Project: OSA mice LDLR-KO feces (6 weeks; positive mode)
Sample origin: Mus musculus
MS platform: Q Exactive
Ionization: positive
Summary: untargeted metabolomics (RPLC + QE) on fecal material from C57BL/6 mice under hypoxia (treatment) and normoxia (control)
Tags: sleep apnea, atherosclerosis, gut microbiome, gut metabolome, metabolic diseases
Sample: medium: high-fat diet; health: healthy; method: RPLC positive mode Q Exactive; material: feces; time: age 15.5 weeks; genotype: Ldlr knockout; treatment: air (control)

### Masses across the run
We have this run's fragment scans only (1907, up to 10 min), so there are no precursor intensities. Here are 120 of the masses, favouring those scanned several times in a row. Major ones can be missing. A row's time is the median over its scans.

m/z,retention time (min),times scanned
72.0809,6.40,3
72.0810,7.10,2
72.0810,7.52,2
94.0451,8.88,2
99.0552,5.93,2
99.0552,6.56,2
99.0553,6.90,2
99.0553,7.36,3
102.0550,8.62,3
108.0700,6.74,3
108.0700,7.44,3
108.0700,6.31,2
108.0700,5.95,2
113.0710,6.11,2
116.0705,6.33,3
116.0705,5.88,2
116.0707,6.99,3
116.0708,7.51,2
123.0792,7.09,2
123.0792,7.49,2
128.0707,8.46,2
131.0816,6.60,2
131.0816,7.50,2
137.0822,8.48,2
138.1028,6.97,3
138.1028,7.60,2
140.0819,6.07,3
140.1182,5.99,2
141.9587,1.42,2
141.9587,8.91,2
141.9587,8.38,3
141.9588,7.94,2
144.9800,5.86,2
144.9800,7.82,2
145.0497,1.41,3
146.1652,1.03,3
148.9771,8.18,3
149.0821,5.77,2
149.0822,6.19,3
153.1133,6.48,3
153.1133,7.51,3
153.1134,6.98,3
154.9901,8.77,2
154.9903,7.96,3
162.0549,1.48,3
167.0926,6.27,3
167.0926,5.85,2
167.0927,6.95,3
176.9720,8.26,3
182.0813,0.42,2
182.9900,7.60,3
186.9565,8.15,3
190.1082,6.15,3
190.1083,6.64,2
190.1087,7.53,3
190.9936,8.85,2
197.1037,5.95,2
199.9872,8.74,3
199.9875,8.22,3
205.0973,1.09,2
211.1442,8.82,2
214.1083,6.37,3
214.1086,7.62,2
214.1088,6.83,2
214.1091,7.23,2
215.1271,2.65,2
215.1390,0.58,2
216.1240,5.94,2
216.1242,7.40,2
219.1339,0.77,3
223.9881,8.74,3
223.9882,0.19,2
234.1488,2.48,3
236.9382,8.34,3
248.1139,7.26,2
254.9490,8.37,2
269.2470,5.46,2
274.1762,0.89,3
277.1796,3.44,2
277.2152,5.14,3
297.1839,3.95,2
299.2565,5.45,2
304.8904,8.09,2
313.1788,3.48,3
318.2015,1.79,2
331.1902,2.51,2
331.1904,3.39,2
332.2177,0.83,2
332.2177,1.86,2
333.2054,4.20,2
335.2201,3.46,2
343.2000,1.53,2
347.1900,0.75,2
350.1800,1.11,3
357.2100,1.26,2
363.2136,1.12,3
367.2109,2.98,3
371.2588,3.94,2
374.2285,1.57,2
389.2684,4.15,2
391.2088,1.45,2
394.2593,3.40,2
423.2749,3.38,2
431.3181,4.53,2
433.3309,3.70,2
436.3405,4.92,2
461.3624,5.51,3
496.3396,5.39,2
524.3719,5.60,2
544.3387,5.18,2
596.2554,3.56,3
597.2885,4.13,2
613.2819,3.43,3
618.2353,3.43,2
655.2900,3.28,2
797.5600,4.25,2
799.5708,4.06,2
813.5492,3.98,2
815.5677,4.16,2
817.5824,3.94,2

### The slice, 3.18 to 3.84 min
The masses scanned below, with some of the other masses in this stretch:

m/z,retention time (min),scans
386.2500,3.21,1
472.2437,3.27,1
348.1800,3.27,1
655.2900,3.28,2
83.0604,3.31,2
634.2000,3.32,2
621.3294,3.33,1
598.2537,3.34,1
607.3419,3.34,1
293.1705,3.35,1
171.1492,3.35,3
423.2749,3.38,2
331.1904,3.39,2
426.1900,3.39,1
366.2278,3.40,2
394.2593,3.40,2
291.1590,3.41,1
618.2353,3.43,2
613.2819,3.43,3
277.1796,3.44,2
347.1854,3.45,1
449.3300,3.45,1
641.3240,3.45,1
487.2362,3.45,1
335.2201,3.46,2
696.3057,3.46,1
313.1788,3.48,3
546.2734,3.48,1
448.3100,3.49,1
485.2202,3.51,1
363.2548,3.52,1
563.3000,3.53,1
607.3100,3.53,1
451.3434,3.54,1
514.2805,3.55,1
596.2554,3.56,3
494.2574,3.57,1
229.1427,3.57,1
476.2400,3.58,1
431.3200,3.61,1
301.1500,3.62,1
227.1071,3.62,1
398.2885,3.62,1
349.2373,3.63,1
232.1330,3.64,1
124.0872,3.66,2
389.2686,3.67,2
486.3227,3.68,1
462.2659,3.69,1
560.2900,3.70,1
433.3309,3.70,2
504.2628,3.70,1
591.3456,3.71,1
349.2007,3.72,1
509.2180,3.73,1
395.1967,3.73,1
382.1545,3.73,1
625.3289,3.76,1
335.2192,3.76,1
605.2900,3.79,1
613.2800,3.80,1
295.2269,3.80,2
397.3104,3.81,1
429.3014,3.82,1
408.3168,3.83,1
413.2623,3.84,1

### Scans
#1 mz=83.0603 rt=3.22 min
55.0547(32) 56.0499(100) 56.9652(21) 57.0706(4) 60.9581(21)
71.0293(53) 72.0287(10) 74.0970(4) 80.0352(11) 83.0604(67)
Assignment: C4H7N2+; most likely C4H6N2 as [M+H]+. No structure assigned.

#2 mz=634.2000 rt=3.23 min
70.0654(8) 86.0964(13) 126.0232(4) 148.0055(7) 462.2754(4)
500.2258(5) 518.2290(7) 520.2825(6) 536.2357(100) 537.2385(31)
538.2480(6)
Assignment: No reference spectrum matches. No formula scored well. By mass alone: 86.0964 C5H12N+, 70.0654 C4H8N+.

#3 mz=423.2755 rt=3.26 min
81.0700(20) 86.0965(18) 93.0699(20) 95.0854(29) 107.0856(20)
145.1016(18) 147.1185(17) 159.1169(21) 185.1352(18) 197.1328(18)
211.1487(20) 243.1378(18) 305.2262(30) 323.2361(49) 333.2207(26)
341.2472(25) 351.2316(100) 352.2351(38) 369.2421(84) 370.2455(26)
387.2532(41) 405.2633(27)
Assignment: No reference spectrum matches. Candidate ion formulas, none certain: C25H35N4O2+, score 0.23. Mass differences fit H2O to 405.2633, 2 H2O to 387.2532, 3 H2O to 369.2421. By mass alone: 159.1169 C12H15+, 145.1016 C11H13+, 107.0856 C8H11+, 95.0854 C7H11+, 93.0699 C7H9+, 86.0965 C5H12N+, 81.0700 C6H9+. Often a marker: 86.0965 (leucine or isoleucine immonium); isomers are possible.

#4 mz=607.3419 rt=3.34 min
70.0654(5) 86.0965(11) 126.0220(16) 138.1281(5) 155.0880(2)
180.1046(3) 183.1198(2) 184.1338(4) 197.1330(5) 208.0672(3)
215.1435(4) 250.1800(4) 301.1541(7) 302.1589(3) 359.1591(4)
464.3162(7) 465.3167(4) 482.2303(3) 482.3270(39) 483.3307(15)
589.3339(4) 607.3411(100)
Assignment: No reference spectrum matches. Candidate ion formulas, none certain: C32H51N2O7S+, score 0.18. By mass alone: 138.1281 C9H16N+, 86.0965 C5H12N+, 70.0654 C4H8N+. Often a marker: 86.0965 (leucine or isoleucine immonium); isomers are possible.

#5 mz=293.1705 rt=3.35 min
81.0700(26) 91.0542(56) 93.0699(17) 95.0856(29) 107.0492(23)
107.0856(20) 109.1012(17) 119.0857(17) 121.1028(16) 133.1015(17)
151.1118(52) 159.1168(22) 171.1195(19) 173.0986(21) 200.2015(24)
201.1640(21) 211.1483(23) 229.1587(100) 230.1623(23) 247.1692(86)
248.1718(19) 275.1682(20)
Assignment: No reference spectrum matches. No formula scored well. By mass alone: 133.1015 C10H13+, 109.1012 C8H13+, 107.0856 C8H11+, 95.0856 C7H11+, 93.0699 C7H9+, 91.0542 C7H7+, 81.0700 C6H9+. Often a marker: 91.0542 (benzyl or tropylium); isomers are possible.

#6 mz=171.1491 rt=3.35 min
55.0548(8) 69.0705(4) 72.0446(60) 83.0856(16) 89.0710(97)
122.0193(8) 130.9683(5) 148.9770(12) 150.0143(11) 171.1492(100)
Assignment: [M+H]+ of C9H18N2O; best candidate, uncertain: 3-Cyclohexyl-1,1-dimethylurea, CN(C)C(=O)NC1CCCCC1. Confidence 0.63.
Structure candidates for C9H18N2O [M+H]+, most likely first: 3-Cyclohexyl-1,1-dimethylurea, CN(C)C(=O)NC1CCCCC1 0.63; other 0.37
Peaks: 55.0548 = C4H7+; 69.0705 = C5H9+; 72.0446 = C3H6NO+ loss of C6H13N; 83.0856 = C6H11+ loss of C3H8N2O; 89.0710 = C3H9N2O+ loss of C6H10; 171.1492 = C9H19N2O+ precursor

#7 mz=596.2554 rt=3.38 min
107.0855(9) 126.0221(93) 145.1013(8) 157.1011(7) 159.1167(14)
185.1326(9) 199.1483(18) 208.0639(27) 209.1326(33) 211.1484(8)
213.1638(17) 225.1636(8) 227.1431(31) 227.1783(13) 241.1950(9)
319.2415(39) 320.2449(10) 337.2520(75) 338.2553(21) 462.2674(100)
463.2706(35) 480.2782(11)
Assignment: [M+H]+ of C26H45NO10S2; a weak lead is 3-Sulfocholyltaurine, CC(CCC(=O)NCCS(=O)(=O)O)C1CCC2C3C(O)CC4CC(OS(=O)(=O)O)CCC4(C)C3CC(O)C12C or something close to it. Confidence 0.52.
Structure candidates for C26H45NO10S2 [M+H]+, most likely first: 3-Sulfocholyltaurine, CC(CCC(=O)NCCS(=O)(=O)O)C1CCC2C3C(O)CC4CC(OS(=O)(=O)O)CCC4(C)C3CC(O)C12C 0.40; CC(CCC(=O)NCCS(=O)(=O)O)C1CCC2C3C(OS(=O)(=O)O)CC4CC(O)CCC4(C)C3CC(O)C12C 0.13; CC(CCC(=O)NCCS(=O)(=O)O)C1CCC2C3C(OS(=O)(=O)O)C(O)C4CC(O)CCC4(C)C3CCC12C 0.06; other 0.41
Peaks: 107.0855 = C8H11+; 126.0221 = C2H8NO3S+; 145.1013 = C11H13+; 157.1011 = C12H13+; 159.1167 = C12H15+; 185.1326 = C14H17+; 199.1483 = C15H19+; 208.0639 = C7H14NO4S+; 209.1326 = C16H17+; 211.1484 = C16H19+; 213.1638 = C16H21+; 225.1636 = C17H21+; 227.1431 = C16H19O+; 227.1783 = C17H23+; 241.1950 = C18H25+; 319.2415 = C24H31+; 337.2520 = C24H33O+

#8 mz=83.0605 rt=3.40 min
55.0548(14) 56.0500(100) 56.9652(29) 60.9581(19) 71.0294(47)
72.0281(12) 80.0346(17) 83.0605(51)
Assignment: Ion formula C4H7N2+; adduct and structure open. This scan alone may not settle the call.

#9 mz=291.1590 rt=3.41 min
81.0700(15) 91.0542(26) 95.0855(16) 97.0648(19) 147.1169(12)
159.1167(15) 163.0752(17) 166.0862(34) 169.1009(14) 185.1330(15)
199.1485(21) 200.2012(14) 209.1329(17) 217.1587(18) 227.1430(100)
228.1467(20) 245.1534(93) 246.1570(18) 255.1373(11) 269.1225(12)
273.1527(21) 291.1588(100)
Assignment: C17H23O4+; most likely C17H22O4 as [M+H]+. No structure assigned. Confidence 0.72.
Peaks: 81.0700 = C6H9+; 91.0542 = C7H7+; 95.0855 = C7H11+; 97.0648 = C6H9O+; 147.1169 = C11H15+; 159.1167 = C12H15+; 163.0752 = C10H11O2+; 169.1009 = C13H13+; 185.1330 = C14H17+; 199.1485 = C15H19+ loss of C2H4O4; 209.1329 = C16H17+; 217.1587 = C15H21O+ loss of C2H2O3; 227.1430 = C16H19O+ loss of CH2O2 + H2O; 245.1534 = C16H21O2+ loss of CH2O2; 255.1373 = C17H19O2+ loss of 2 H2O; 291.1588 = C17H23O4+ precursor

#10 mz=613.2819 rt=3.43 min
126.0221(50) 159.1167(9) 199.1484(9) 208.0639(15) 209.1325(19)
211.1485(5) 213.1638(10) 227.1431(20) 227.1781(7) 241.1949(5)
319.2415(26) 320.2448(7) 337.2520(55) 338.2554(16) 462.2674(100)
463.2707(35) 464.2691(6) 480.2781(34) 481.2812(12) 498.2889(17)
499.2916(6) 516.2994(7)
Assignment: [M+NH4]+ of C26H45NO10S2; a weak lead is 3-Sulfocholyltaurine, CC(CCC(=O)NCCS(=O)(=O)O)C1CCC2C3C(O)CC4CC(OS(=O)(=O)O)CCC4(C)C3CC(O)C12C or something close to it. Confidence 0.52.
Structure candidates for C26H45NO10S2 [M+NH4]+, most likely first: 3-Sulfocholyltaurine, CC(CCC(=O)NCCS(=O)(=O)O)C1CCC2C3C(O)CC4CC(OS(=O)(=O)O)CCC4(C)C3CC(O)C12C 0.28; CC(CCC(=O)NCCS(=O)(=O)O)C1CCC2C3C(OS(=O)(=O)O)CC4CC(O)CCC4(C)C3CC(O)C12C 0.14; CC(CCC(=O)NCCS(=O)(=O)O)C1CCC2C3C(O)CC4CC(O)CCC4(C)C3CC(OS(=O)(=O)O)C12C (in silico) 0.03; other 0.55
Peaks: 126.0221 = C2H8NO3S+; 159.1167 = C12H15+; 199.1484 = C15H19+; 208.0639 = C7H14NO4S+; 211.1485 = C16H19+; 213.1638 = C16H21+; 227.1431 = C16H19O+; 227.1781 = C17H23+; 241.1949 = C18H25+; 498.2889 = C23H48NO6S2+; 516.2994 = C26H46NO7S+ loss of H3NO3S

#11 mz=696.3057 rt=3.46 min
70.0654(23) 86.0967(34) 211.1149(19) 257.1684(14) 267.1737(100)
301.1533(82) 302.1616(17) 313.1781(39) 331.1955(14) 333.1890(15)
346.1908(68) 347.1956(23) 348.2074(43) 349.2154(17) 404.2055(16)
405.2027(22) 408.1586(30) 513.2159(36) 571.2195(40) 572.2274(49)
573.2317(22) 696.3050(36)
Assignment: C35H46N5O8S+; most likely C35H45N5O8S as [M+H]+. No structure assigned. Confidence 0.77.
Peaks: 70.0654 = C4H8N+; 86.0967 = C5H12N+; 211.1149 = C12H19OS+; 257.1684 = C13H25N2OS+; 571.2195 = C28H35N4O7S+; 696.3050 = C35H46N5O8S+ precursor

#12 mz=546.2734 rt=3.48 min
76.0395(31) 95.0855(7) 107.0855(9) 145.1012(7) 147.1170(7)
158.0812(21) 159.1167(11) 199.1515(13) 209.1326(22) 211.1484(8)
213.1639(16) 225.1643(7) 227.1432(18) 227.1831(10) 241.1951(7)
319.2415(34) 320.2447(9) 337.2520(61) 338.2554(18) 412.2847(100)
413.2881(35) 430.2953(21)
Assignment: [M+H]+ of C26H43NO9S; a weak lead is CC(CCC(=O)NCC(=O)O)C1CCC2C3C(O)CC4CC(OS(=O)(=O)O)CCC4(C)C3CC(O)C12C or something close to it. Confidence 0.52.
Structure candidates for C26H43NO9S [M+H]+, most likely first: CC(CCC(=O)NCC(=O)O)C1CCC2C3C(O)CC4CC(OS(=O)(=O)O)CCC4(C)C3CC(O)C12C 0.20; CC(CCC(=O)NCC(=O)O)C1CCC2C3C(OS(=O)(=O)O)CC4CC(O)CCC4(C)C3CC(O)C12C 0.06; other 0.74
Peaks: 76.0395 = C2H6NO2+; 95.0855 = C7H11+; 107.0855 = C8H11+; 145.1012 = C11H13+; 147.1170 = C11H15+; 158.0812 = C7H12NO3+; 159.1167 = C12H15+; 199.1515 = C12H23S+; 209.1326 = C16H17+; 211.1484 = C16H19+; 213.1639 = C16H21+; 225.1643 = C17H21+; 227.1432 = C16H19O+; 227.1831 = C14H27S+; 241.1951 = C18H25+; 319.2415 = C24H31+; 337.2520 = C24H33O+; 412.2847 = C23H40O6+•

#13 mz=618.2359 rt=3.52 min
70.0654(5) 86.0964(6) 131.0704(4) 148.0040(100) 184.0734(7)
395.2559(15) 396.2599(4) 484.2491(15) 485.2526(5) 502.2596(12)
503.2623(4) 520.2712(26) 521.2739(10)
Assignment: Comes out with scan 10, and the two masses fit one molecule, C26H45NO10S2, as [M+NH4]+ there and [M+Na]+ here. [M+Na]+ of C26H45NO10S2; a weak lead is 3-Sulfocholyltaurine, CC(CCC(=O)NCCS(=O)(=O)O)C1CCC2C3C(O)CC4CC(OS(=O)(=O)O)CCC4(C)C3CC(O)C12C or something close to it. Confidence 0.52.
Structure candidates for C26H45NO10S2 [M+Na]+, most likely first: 3-Sulfocholyltaurine, CC(CCC(=O)NCCS(=O)(=O)O)C1CCC2C3C(O)CC4CC(OS(=O)(=O)O)CCC4(C)C3CC(O)C12C 0.14; CC(CCC(=O)NCCS(=O)(=O)O)C1CCC2C3C(OS(=O)(=O)O)CC4CC(O)CCC4(C)C3CC(O)C12C 0.09; CC(CCC(=O)NCCS(=O)(=O)O)C1CCC2C3C(OS(=O)(=O)O)C(O)C4CC(O)CCC4(C)C3CCC12C 0.07; other 0.70
Peaks: 70.0654 = C4H8N+; 86.0964 = C5H12N+; 131.0704 = C6H11O3+; 520.2712 = C26H43NNaO6S+ loss of H2O4S

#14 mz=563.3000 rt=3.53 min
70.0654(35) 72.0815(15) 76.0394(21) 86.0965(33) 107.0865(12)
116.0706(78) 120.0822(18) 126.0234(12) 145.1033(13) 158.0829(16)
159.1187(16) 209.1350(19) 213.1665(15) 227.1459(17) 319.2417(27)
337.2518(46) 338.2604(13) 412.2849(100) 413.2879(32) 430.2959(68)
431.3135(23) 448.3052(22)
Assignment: Comes out with scan 12, and the two masses fit one molecule, C26H43NO9S, as [M+H]+ there and [M+NH4]+ here. [M+NH4]+ of C26H43NO9S; a weak lead is CC(CCC(=O)NCC(=O)O)C1CCC2C3C(O)CC4CC(OS(=O)(=O)O)CCC4(C)C3CC(O)C12C or something close to it. Confidence 0.52.
Structure candidates for C26H43NO9S [M+NH4]+, most likely first: CC(CCC(=O)NCC(=O)O)C1CCC2C3C(O)CC4CC(OS(=O)(=O)O)CCC4(C)C3CC(O)C12C 0.27; CC(CCC(=O)NCC(=O)O)C1CCC2C3C(OS(=O)(=O)O)CC4CC(O)CCC4(C)C3CC(O)C12C 0.08; other 0.65
Peaks: 70.0654 = C4H8N+; 72.0815 = C4H10N+; 76.0394 = C2H6NO2+; 86.0965 = C5H12N+; 107.0865 = C8H11+; 116.0706 = C5H10NO2+; 158.0829 = C10H10N2+•; 209.1350 = C13H21S+; 213.1665 = C13H25S+; 227.1459 = C13H23OS+; 338.2604 = C24H34O+•; 412.2849 = C23H40O6+•; 430.2959 = C23H44NO4S+; 431.3135 = C22H43N2O6+

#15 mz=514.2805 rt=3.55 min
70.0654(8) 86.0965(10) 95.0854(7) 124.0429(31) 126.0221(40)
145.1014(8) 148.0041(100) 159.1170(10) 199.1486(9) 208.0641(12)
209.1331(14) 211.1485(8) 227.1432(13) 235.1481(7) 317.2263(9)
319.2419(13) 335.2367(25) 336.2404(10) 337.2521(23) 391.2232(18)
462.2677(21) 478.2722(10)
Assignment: Tentative composition C26H44NO7S+. Confidence 0.83.
Peaks: 70.0654 = C4H8N+; 86.0965 = C5H12N+; 95.0854 = C7H11+; 124.0429 = C3H10NO2S+; 126.0221 = C2H8NO3S+; 145.1014 = C11H13+; 159.1170 = C12H15+; 199.1486 = C15H19+; 208.0641 = C7H14NO4S+; 209.1331 = C16H17+; 211.1485 = C16H19+; 227.1432 = C16H19O+; 235.1481 = C18H19+; 317.2263 = C24H29+; 319.2419 = C24H31+; 335.2367 = C24H31O+; 337.2521 = C24H33O+

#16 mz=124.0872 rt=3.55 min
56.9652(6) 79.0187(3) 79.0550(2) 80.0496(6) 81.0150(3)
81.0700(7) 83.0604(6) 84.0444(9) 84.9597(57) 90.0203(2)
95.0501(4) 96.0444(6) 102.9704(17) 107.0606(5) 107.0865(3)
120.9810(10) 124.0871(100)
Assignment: Tentative composition C6H10N3+.

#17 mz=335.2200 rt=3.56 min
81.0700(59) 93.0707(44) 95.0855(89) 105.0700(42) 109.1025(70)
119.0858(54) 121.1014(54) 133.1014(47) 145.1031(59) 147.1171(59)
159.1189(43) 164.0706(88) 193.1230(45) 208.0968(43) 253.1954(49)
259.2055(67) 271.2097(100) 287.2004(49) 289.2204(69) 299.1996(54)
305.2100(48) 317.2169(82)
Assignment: C20H31O4+; most likely C20H30O4 as [M+H]+. No structure assigned. Confidence 0.73.
Peaks: 81.0700 = C6H9+; 93.0707 = C7H9+; 95.0855 = C7H11+; 105.0700 = C8H9+; 119.0858 = C9H11+; 121.1014 = C9H13+; 133.1014 = C10H13+; 147.1171 = C11H15+; 193.1230 = C12H17O2+; 253.1954 = C19H25+; 259.2055 = C18H27O+ loss of C2H4O3; 287.2004 = C19H27O2+ loss of CH4O2; 299.1996 = C20H27O2+ loss of 2 H2O; 305.2100 = C19H29O3+ loss of CH2O

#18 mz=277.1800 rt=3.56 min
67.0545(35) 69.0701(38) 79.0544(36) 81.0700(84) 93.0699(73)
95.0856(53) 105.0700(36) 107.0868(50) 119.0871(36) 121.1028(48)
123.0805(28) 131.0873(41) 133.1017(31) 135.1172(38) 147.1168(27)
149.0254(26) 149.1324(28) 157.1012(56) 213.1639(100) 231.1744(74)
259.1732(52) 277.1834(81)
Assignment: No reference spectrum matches. No formula scored well. Mass differences fit CH2O2 to 231.1744, CH2O2 + H2O to 213.1639. By mass alone: 157.1012 C12H13+, 149.1324 C11H17+, 147.1168 C11H15+, 135.1172 C10H15+, 133.1017 C10H13+, 105.0700 C8H9+, 95.0856 C7H11+, 93.0699 C7H9+, 81.0700 C6H9+, 79.0544 C6H7+, 69.0701 C5H9+, 67.0545 C5H7+.

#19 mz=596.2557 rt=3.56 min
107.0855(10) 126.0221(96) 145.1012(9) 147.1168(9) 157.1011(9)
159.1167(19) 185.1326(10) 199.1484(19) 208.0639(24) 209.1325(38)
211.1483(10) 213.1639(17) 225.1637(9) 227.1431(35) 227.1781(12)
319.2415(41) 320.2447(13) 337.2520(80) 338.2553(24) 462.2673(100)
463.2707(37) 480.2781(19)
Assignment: [M+H]+ of C26H45NO10S2; a weak lead is 3-Sulfocholyltaurine, CC(CCC(=O)NCCS(=O)(=O)O)C1CCC2C3C(O)CC4CC(OS(=O)(=O)O)CCC4(C)C3CC(O)C12C or something close to it. Confidence 0.52. Likely class: Steroids and steroid derivatives.
Structure candidates for C26H45NO10S2 [M+H]+, most likely first: 3-Sulfocholyltaurine, CC(CCC(=O)NCCS(=O)(=O)O)C1CCC2C3C(O)CC4CC(OS(=O)(=O)O)CCC4(C)C3CC(O)C12C 0.40; CC(CCC(=O)NCCS(=O)(=O)O)C1CCC2C3C(OS(=O)(=O)O)CC4CC(O)CCC4(C)C3CC(O)C12C 0.13; CC(CCC(=O)NCCS(=O)(=O)O)C1CCC2C3C(OS(=O)(=O)O)C(O)C4CC(O)CCC4(C)C3CCC12C 0.06; other 0.41
Peaks: 107.0855 = C8H11+; 126.0221 = C2H8NO3S+; 145.1012 = C11H13+; 147.1168 = C11H15+; 157.1011 = C12H13+; 159.1167 = C12H15+; 185.1326 = C14H17+; 199.1484 = C15H19+; 208.0639 = C7H14NO4S+; 209.1325 = C16H17+; 211.1483 = C16H19+; 213.1639 = C16H21+; 225.1637 = C17H21+; 227.1431 = C16H19O+; 227.1781 = C17H23+; 319.2415 = C24H31+; 337.2520 = C24H33O+; 462.2673 = C22H40NO9+

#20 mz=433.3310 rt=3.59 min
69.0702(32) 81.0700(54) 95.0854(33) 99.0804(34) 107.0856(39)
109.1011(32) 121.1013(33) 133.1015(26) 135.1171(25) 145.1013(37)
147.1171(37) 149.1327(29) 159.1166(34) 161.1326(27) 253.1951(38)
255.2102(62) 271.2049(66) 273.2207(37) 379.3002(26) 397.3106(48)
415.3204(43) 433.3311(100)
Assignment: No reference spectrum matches. No formula scored well. Mass differences fit H2O to 415.3204, 2 H2O to 397.3106, 3 H2O to 379.3002. By mass alone: 161.1326 C12H17+, 159.1166 C12H15+, 149.1327 C11H17+, 147.1171 C11H15+, 145.1013 C11H13+, 135.1171 C10H15+, 133.1015 C10H13+, 121.1013 C9H13+, 109.1011 C8H13+, 107.0856 C8H11+, 95.0854 C7H11+, 81.0700 C6H9+, 69.0702 C5H9+.

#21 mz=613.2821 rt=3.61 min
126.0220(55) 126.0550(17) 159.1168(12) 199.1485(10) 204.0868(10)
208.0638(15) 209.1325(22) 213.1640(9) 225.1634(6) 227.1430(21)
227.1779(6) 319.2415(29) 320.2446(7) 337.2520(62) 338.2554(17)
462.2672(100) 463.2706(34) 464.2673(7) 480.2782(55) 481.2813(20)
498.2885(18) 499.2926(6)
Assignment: [M+NH4]+ of C26H45NO10S2; a weak lead is 3-Sulfocholyltaurine, CC(CCC(=O)NCCS(=O)(=O)O)C1CCC2C3C(O)CC4CC(OS(=O)(=O)O)CCC4(C)C3CC(O)C12C or something close to it. Confidence 0.52.
Structure candidates for C26H45NO10S2 [M+NH4]+, most likely first: 3-Sulfocholyltaurine, CC(CCC(=O)NCCS(=O)(=O)O)C1CCC2C3C(O)CC4CC(OS(=O)(=O)O)CCC4(C)C3CC(O)C12C 0.28; CC(CCC(=O)NCCS(=O)(=O)O)C1CCC2C3C(OS(=O)(=O)O)CC4CC(O)CCC4(C)C3CC(O)C12C 0.14; CC(CCC(=O)NCCS(=O)(=O)O)C1CCC2C3C(O)CC4CC(O)CCC4(C)C3CC(OS(=O)(=O)O)C12C (in silico) 0.03; other 0.55
Peaks: 126.0220 = C2H8NO3S+; 126.0550 = C6H8NO2+; 159.1168 = C12H15+; 199.1485 = C15H19+; 208.0638 = C7H14NO4S+; 213.1640 = C16H21+; 225.1634 = C17H21+; 227.1430 = C16H19O+; 227.1779 = C17H23+; 462.2672 = C22H40NO9+; 498.2885 = C23H48NO6S2+

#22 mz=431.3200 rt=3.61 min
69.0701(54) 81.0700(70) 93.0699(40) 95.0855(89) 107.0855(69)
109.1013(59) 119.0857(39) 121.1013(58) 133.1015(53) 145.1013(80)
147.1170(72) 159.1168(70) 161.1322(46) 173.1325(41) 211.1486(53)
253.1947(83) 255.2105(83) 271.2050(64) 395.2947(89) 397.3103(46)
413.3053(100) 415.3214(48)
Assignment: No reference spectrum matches. No formula scored well. By mass alone: 173.1325 C13H17+, 161.1322 C12H17+, 159.1168 C12H15+, 147.1170 C11H15+, 145.1013 C11H13+, 133.1015 C10H13+, 121.1013 C9H13+, 119.0857 C9H11+, 109.1013 C8H13+, 107.0855 C8H11+, 95.0855 C7H11+, 93.0699 C7H9+, 81.0700 C6H9+, 69.0701 C5H9+.

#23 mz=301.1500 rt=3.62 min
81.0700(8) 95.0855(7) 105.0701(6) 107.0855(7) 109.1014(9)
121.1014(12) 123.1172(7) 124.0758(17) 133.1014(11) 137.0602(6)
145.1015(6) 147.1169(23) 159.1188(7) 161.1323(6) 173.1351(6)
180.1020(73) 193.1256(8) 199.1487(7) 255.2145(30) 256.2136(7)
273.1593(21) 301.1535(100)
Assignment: Tentative composition C15H22N2NaO3+. This spectrum alone may not be enough to confirm it. Confidence 0.70.
Peaks: 81.0700 = C6H9+; 95.0855 = C7H11+; 105.0701 = C8H9+; 107.0855 = C8H11+; 109.1014 = C8H13+; 121.1014 = C9H13+; 123.1172 = C9H15+; 124.0758 = C7H10NO+; 133.1014 = C10H13+; 137.0602 = C8H9O2+; 145.1015 = C11H13+; 147.1169 = C11H15+; 161.1323 = C12H17+; 180.1020 = C10H14NO2+; 301.1535 = C15H22N2NaO3+ precursor

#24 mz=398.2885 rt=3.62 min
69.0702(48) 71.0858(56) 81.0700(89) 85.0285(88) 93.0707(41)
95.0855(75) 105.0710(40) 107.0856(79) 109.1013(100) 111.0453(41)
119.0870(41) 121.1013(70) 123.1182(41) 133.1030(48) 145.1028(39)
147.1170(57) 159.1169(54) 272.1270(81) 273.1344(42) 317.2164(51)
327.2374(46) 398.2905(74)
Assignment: Tentative composition C22H40NO5+. Confidence 0.78.
Peaks: 69.0702 = C5H9+; 71.0858 = C5H11+; 81.0700 = C6H9+; 85.0285 = C4H5O2+; 93.0707 = C7H9+; 95.0855 = C7H11+; 105.0710 = C8H9+; 107.0856 = C8H11+; 109.1013 = C8H13+; 121.1013 = C9H13+; 147.1170 = C11H15+; 159.1169 = C12H15+; 398.2905 = C22H40NO5+ precursor

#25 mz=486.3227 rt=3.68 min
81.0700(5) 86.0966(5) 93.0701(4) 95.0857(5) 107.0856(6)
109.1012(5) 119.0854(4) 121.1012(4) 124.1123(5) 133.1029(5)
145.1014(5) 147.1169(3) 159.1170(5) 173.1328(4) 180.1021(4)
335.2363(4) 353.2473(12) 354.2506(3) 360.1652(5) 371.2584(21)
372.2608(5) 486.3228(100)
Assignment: Tentative composition C29H44NO5+. Confidence 0.56.
Peaks: 81.0700 = C6H9+; 86.0966 = C5H12N+; 93.0701 = C7H9+; 95.0857 = C7H11+; 107.0856 = C8H11+; 109.1012 = C8H13+; 119.0854 = C9H11+; 121.1012 = C9H13+; 124.1123 = C8H14N+; 145.1014 = C11H13+; 147.1169 = C11H15+; 159.1170 = C12H15+; 173.1328 = C13H17+; 180.1021 = C10H14NO2+; 335.2363 = C24H31O+; 353.2473 = C24H33O2+; 371.2584 = C24H35O3+; 486.3228 = C29H44NO5+ precursor

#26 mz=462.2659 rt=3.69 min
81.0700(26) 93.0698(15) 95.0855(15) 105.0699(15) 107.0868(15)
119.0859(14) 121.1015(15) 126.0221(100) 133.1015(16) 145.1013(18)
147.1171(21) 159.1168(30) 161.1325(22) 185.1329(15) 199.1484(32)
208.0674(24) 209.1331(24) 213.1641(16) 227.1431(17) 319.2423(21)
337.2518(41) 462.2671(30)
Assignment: Tentative composition C26H40NO4S+. Confidence 0.64.
Peaks: 81.0700 = C6H9+; 93.0698 = C7H9+; 95.0855 = C7H11+; 105.0699 = C8H9+; 119.0859 = C9H11+; 121.1015 = C9H13+; 126.0221 = C2H8NO3S+; 133.1015 = C10H13+; 145.1013 = C11H13+; 147.1171 = C11H15+; 159.1168 = C12H15+; 161.1325 = C12H17+; 185.1329 = C14H17+; 199.1484 = C15H19+; 209.1331 = C16H17+; 213.1641 = C16H21+; 227.1431 = C16H19O+; 319.2423 = C24H31+; 337.2518 = C24H33O+; 462.2671 = C26H40NO4S+ precursor

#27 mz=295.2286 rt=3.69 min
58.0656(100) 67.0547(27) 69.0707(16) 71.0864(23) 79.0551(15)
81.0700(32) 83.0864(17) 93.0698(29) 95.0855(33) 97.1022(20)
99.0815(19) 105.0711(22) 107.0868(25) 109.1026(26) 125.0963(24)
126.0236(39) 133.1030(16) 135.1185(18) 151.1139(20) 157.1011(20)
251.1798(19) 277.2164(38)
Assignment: Tentative composition C18H31O3+. This scan alone may not settle the call.

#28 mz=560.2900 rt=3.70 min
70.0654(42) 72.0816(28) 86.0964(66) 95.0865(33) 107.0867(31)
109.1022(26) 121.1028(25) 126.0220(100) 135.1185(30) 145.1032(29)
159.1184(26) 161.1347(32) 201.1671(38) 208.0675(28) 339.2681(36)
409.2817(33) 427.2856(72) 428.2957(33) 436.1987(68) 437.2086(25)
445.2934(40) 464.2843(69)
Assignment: C27H46NO9S+; most likely C27H45NO9S as [M+H]+. No structure assigned. Confidence 0.81. Likely class: Steroids and steroid derivatives. This scan alone may not settle the call.
Peaks: 70.0654 = C4H8N+; 72.0816 = C4H10N+; 86.0964 = C5H12N+; 95.0865 = C7H11+; 109.1022 = C8H13+; 126.0220 = C2H8NO3S+; 161.1347 = C9H21S+; 201.1671 = C12H25S+; 339.2681 = C24H35O+; 427.2856 = C24H43O4S+; 436.1987 = C19H34NO8S+

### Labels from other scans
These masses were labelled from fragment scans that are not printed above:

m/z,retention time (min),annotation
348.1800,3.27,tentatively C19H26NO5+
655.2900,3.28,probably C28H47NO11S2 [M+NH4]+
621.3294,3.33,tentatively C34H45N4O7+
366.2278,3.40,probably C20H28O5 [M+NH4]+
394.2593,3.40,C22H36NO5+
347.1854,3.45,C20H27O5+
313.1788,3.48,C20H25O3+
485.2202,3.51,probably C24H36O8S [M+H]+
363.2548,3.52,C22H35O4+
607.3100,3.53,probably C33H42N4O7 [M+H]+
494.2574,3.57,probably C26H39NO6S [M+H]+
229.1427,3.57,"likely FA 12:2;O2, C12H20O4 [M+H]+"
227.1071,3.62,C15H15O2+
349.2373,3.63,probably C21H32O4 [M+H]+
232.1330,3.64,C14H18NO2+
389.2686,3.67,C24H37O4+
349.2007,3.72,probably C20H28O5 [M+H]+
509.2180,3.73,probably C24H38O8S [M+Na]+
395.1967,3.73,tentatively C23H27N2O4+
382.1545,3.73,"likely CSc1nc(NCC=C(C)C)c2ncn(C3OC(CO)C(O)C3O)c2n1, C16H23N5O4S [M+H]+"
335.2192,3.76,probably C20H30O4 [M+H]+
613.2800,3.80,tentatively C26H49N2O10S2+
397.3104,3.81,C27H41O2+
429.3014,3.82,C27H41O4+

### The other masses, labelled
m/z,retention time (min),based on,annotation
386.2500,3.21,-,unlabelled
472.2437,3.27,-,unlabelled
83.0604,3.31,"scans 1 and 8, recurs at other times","probably C4H6N2 [M+H]+ (perhaps background, or a peak's tail)"
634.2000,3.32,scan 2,unlabelled
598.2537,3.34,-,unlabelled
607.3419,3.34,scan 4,unlabelled
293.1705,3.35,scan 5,unlabelled
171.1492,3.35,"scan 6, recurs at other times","tentatively 3-Cyclohexyl-1,1-dimethylurea, C9H18N2O [M+H]+ (perhaps background, or a peak's tail)"
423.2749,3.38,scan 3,unlabelled
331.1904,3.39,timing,probably [M+H-H2O]+ of the molecule that gives 366.2278 (C20H28O5)
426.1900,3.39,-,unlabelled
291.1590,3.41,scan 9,probably C17H22O4 [M+H]+
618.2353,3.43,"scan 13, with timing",probably [M+Na]+ of the molecule that gives 613.2819 (tentatively 3-Sulfocholyltaurine or an isomer)
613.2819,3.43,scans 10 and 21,"tentatively 3-Sulfocholyltaurine or an isomer, C26H45NO10S2 [M+NH4]+"
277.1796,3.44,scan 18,unlabelled
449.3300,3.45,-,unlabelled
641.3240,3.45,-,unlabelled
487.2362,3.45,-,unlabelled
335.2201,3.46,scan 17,probably C20H30O4 [M+H]+
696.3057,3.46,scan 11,probably C35H45N5O8S [M+H]+
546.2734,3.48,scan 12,"tentatively CC(CCC(=O)NCC(=O)O)C1CCC2C3C(O)CC4CC(OS(=O)(=O)O)CCC4(C)C3CC(O)C12C or an isomer, C26H43NO9S [M+H]+"
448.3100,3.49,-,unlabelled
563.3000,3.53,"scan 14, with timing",probably [M+NH4]+ of the molecule that gives 546.2734 (C26H43NO9S)
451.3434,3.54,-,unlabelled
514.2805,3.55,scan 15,tentatively C26H44NO7S+
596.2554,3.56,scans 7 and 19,"tentatively 3-Sulfocholyltaurine or an isomer, C26H45NO10S2 [M+H]+"
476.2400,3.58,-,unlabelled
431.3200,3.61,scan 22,unlabelled
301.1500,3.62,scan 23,tentatively C15H22N2NaO3+
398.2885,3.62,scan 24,tentatively C22H40NO5+
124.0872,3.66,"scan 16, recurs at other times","tentatively C6H10N3+ (perhaps background, or a peak's tail)"
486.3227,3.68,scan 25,tentatively C29H44NO5+
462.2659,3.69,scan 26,tentatively C26H40NO4S+
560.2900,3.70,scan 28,probably C27H45NO9S [M+H]+
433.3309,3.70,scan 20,unlabelled
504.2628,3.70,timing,probably [M+NH4]+ of the molecule that gives 509.2180 (C24H38O8S)
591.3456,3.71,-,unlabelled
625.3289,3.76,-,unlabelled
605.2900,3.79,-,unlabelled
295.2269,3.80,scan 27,tentatively C18H31O3+
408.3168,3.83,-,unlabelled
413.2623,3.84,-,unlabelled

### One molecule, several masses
- At 3.40 min, 2 masses probably come from one molecule, C20H28O5: 366.2278 [M+NH4]+ and 331.1904 [M+H-H2O]+.
- At 3.43 min, 2 masses probably come from one molecule, tentatively 3-Sulfocholyltaurine or an isomer (C26H45NO10S2): 613.2819 [M+NH4]+ and 618.2353 [M+Na]+.
- At 3.48 min, 2 masses probably come from one molecule, tentatively CC(CCC(=O)NCC(=O)O)C1CCC2C3C(O)CC4CC(OS(=O)(=O)O)CCC4(C)C3CC(O)C12C or an isomer (C26H43NO9S): 546.2734 [M+H]+ and 563.3000 [M+NH4]+.
- At 3.73 min, 2 masses probably come from one molecule, C24H38O8S: 509.2180 [M+Na]+ and 504.2628 [M+NH4]+.